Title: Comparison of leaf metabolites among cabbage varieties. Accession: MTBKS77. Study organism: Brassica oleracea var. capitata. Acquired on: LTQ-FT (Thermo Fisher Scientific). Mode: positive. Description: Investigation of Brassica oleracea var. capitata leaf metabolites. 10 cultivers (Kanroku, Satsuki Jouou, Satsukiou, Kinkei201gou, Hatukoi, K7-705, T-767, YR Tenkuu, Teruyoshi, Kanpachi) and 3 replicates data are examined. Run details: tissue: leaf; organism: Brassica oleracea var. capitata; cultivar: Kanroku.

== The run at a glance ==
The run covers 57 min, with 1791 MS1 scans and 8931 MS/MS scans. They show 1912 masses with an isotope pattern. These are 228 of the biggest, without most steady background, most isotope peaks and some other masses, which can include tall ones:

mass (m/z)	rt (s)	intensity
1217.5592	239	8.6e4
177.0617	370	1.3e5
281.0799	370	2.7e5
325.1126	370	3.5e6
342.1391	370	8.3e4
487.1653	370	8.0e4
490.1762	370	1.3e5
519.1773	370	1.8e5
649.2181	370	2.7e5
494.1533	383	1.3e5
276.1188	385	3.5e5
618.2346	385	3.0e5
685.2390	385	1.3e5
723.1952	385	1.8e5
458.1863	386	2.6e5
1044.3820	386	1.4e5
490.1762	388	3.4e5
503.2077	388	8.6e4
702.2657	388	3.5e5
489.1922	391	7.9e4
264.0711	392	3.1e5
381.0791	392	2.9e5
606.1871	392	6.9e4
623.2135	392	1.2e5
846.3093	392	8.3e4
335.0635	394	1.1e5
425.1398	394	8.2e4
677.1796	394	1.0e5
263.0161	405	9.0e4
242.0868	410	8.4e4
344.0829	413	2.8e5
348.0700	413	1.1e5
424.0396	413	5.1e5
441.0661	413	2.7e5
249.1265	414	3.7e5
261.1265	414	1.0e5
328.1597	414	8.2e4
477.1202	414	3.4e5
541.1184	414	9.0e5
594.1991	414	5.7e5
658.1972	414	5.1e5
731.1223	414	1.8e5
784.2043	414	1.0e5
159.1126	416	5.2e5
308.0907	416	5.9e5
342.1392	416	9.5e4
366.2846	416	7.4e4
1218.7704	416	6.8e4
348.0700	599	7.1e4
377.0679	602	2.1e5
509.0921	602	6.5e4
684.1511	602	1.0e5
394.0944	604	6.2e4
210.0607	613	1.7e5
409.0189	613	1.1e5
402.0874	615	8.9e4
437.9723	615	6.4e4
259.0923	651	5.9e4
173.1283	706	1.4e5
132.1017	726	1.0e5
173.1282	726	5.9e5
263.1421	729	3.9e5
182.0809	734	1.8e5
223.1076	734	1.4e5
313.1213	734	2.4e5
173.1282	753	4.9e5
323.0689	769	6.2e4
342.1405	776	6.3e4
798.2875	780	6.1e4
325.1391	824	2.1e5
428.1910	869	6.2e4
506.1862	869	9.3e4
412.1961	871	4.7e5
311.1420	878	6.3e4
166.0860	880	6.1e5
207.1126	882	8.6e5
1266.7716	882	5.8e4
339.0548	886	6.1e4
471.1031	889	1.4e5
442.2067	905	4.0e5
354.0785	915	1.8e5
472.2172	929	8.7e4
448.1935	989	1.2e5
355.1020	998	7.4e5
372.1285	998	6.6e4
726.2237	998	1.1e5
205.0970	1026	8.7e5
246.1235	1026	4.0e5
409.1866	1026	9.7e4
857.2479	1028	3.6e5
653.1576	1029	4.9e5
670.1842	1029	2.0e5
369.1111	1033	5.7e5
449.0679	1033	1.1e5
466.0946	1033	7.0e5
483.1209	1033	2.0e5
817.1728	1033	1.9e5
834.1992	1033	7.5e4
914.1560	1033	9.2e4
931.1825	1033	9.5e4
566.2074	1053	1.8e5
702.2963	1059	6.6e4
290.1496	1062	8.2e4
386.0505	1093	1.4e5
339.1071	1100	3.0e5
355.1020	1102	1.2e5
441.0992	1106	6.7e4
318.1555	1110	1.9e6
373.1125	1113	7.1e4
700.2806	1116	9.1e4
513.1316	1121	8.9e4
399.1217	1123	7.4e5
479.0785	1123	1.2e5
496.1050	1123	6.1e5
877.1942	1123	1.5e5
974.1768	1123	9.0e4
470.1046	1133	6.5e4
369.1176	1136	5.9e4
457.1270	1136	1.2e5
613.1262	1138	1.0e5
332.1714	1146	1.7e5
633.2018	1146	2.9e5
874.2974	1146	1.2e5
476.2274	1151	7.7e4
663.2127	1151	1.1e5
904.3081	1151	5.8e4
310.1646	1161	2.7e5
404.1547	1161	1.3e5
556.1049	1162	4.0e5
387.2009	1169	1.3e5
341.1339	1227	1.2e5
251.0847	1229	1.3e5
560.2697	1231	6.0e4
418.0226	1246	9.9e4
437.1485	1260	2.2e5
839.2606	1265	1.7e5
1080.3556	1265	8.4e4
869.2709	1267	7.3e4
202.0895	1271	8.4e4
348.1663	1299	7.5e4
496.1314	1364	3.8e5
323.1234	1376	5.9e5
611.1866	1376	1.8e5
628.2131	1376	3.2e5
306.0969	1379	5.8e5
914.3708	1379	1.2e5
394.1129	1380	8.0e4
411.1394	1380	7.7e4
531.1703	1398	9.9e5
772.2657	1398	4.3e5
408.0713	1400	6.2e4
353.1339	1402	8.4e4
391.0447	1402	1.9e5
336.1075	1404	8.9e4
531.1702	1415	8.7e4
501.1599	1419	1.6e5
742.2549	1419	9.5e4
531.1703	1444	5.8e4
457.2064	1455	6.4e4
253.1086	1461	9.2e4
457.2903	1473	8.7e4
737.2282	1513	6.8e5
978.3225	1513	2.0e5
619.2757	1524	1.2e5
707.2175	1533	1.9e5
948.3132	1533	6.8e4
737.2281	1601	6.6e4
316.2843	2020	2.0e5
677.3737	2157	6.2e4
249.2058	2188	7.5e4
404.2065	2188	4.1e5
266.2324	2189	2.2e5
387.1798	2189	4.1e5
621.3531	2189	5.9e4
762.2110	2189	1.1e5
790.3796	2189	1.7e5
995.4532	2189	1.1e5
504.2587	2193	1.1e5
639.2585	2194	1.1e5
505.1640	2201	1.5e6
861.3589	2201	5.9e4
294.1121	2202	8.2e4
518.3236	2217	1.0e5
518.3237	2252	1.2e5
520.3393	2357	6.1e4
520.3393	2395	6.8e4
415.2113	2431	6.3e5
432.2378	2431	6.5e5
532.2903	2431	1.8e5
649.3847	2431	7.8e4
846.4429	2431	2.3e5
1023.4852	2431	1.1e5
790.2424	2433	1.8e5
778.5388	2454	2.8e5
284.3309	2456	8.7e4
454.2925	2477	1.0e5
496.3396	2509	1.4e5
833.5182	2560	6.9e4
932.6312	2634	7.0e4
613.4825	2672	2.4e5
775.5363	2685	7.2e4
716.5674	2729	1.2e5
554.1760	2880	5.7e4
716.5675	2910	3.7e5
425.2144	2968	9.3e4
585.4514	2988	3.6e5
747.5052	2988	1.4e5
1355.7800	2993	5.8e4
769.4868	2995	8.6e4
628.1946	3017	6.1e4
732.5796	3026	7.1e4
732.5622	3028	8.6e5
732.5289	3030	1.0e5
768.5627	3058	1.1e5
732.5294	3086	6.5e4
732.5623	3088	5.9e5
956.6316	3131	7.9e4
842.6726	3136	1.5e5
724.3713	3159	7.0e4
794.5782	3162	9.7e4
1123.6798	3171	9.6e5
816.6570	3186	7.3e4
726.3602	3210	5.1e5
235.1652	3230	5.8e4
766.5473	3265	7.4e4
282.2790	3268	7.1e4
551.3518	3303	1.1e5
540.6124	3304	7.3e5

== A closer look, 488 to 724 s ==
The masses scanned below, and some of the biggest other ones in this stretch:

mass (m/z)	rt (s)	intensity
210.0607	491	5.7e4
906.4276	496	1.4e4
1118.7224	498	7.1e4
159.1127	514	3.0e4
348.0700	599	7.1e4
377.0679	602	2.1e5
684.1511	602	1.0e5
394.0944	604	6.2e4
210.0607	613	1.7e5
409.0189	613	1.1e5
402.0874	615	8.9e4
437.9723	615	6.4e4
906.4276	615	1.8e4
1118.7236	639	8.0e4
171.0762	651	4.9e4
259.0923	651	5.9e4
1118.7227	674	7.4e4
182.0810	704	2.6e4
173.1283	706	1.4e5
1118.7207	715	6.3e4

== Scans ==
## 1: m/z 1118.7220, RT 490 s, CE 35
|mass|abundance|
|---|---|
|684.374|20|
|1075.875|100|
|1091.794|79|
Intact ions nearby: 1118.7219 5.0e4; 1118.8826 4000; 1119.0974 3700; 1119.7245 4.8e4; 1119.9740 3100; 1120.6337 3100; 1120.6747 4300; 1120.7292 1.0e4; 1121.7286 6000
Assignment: Ion formula probably C60H96N9O11+. This ion alone may not settle the call. Some main peaks are unassigned, so the spectrum may be mixed.

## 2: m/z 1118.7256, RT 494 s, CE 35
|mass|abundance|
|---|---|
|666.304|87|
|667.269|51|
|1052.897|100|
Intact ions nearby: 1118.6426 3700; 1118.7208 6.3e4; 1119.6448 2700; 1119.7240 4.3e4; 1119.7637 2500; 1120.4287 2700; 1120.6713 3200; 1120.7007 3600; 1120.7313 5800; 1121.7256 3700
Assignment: Ion formula probably C60H96N9O11+. This ion alone may not settle the call.
Peak assignments: m/z 667.269 C32H39N6O10+

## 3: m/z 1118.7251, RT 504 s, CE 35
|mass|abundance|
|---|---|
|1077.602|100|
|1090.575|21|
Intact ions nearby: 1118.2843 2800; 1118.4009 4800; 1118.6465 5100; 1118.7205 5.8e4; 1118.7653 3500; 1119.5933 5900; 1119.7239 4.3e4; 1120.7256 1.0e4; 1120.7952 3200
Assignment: Ion formula probably C60H96N9O11+. This ion alone may not settle the call. Some main peaks are unassigned, so the spectrum may be mixed.

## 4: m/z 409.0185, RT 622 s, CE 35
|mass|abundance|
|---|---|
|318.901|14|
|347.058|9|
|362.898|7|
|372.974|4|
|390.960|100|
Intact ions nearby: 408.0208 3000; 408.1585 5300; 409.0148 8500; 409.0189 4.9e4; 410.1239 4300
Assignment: Reads as inorganic or metal-containing ion.

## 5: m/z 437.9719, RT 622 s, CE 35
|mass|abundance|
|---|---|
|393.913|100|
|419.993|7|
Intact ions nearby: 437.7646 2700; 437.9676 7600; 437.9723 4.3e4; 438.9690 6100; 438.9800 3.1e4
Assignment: Reads as inorganic or metal-containing ion. A better scan would help confirm this.

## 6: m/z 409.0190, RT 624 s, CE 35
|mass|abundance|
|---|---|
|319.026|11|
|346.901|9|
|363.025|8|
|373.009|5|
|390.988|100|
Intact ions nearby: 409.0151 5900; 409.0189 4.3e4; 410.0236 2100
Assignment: Reads as inorganic or metal-containing ion. A better scan would help confirm this.

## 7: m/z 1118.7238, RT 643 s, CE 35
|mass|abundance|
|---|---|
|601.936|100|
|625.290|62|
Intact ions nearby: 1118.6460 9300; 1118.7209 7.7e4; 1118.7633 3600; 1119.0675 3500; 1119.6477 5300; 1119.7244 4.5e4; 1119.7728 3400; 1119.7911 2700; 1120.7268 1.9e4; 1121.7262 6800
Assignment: Ion formula probably C60H96N9O11+. This ion alone may not settle the call. Some main peaks are unassigned, so the spectrum may be mixed.

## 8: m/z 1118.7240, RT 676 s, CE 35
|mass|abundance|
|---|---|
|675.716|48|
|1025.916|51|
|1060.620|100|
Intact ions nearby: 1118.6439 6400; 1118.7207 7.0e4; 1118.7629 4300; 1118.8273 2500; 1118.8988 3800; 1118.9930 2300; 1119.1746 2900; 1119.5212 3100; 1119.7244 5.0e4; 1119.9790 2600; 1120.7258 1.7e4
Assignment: Ion formula probably C60H96N9O11+. This ion alone may not settle the call. Some main peaks are unassigned, so the spectrum may be mixed.

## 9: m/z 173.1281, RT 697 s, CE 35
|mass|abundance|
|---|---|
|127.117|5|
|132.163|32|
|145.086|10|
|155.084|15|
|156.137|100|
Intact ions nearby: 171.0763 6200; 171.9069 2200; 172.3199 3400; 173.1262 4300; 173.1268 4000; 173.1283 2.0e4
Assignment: Ion formula probably C8H17N2O2+. A better scan would help confirm this. Some main peaks are unassigned, so the spectrum may be mixed.

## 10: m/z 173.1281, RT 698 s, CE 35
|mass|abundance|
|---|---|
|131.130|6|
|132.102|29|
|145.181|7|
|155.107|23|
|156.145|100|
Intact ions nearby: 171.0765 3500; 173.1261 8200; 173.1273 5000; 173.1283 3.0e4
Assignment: Ion formula probably C8H17N2O2+. A better scan would help confirm this. Some main peaks are unassigned, so the spectrum may be mixed.

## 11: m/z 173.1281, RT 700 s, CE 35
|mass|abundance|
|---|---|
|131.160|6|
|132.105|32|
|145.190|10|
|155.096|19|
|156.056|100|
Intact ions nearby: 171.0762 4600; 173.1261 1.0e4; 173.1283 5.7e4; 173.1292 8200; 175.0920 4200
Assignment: Ion formula probably C8H17N2O2+. A better scan would help confirm this. Some main peaks are unassigned, so the spectrum may be mixed.

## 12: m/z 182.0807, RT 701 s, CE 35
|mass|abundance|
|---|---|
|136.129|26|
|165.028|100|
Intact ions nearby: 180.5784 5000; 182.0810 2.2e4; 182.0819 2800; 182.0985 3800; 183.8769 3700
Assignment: Composition C9H12NO3+; not identified further. A better scan would help confirm this. Some main peaks are unassigned, so the spectrum may be mixed.

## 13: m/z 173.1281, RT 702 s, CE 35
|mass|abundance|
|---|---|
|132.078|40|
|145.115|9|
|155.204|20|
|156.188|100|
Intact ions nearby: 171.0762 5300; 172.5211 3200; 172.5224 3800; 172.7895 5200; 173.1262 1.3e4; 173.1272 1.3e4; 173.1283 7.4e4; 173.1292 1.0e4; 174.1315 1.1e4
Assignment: Composition C8H17N2O2+; not identified further. A better scan would help confirm this. Some main peaks are unassigned, so the spectrum may be mixed.

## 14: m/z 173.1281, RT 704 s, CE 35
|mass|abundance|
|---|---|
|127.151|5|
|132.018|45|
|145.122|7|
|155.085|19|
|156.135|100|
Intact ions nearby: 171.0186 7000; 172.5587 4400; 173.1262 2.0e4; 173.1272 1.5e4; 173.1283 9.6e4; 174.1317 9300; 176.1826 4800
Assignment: Ion formula probably C8H17N2O2+. A better scan would help confirm this. Some main peaks are unassigned, so the spectrum may be mixed.

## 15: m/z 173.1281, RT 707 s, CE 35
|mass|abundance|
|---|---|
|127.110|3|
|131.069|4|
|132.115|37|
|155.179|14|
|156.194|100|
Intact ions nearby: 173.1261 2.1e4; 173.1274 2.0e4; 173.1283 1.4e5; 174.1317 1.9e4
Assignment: Ion formula probably C8H17N2O2+. A better scan would help confirm this. Some main peaks are unassigned, so the spectrum may be mixed.

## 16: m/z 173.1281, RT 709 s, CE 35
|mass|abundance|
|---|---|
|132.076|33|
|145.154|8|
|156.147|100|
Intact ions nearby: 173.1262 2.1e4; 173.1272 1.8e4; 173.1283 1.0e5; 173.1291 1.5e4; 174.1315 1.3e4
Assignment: Ion formula probably C8H17N2O2+. A better scan would help confirm this. Some main peaks are unassigned, so the spectrum may be mixed.

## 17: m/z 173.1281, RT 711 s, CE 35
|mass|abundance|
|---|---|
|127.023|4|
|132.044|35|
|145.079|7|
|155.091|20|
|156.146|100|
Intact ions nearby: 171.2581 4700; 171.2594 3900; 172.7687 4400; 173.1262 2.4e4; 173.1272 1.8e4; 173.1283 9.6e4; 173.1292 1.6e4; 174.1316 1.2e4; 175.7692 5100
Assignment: Ion formula probably C8H17N2O2+. A better scan would help confirm this. Some main peaks are unassigned, so the spectrum may be mixed.

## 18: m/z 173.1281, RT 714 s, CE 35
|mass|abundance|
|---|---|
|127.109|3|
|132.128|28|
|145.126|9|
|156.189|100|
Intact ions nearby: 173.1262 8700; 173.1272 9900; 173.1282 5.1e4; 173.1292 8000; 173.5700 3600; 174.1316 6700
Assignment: Ion formula probably C8H17N2O2+. A better scan would help confirm this. Some main peaks are unassigned, so the spectrum may be mixed.

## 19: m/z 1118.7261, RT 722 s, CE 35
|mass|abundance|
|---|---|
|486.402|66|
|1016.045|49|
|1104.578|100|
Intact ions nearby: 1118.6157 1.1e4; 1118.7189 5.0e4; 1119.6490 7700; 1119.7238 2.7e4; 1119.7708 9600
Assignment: Ion formula probably C60H96N9O11+. This ion alone may not settle the call. Some main peaks are unassigned, so the spectrum may be mixed.

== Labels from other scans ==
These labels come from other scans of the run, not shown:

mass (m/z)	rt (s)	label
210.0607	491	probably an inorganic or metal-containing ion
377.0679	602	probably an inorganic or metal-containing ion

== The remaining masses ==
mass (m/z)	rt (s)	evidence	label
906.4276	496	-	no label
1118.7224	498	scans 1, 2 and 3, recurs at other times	tentatively C60H96N9O11+ (the spectrum may be mixed) (perhaps background, or a peak's tail)
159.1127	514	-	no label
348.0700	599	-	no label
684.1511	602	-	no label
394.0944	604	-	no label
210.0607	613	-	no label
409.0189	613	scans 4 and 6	probably an inorganic or metal-containing ion
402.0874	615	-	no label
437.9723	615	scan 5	probably an inorganic or metal-containing ion
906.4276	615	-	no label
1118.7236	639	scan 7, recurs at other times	tentatively C60H96N9O11+ (the spectrum may be mixed) (perhaps background, or a peak's tail)
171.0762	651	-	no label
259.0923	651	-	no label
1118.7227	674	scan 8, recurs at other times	tentatively C60H96N9O11+ (the spectrum may be mixed) (perhaps background, or a peak's tail)
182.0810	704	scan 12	probably C9H12NO3+ (the spectrum may be mixed)
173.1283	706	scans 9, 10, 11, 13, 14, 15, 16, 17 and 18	tentatively C8H17N2O2+ (the spectrum may be mixed)
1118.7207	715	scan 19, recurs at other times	tentatively C60H96N9O11+ (the spectrum may be mixed) (perhaps background, or a peak's tail)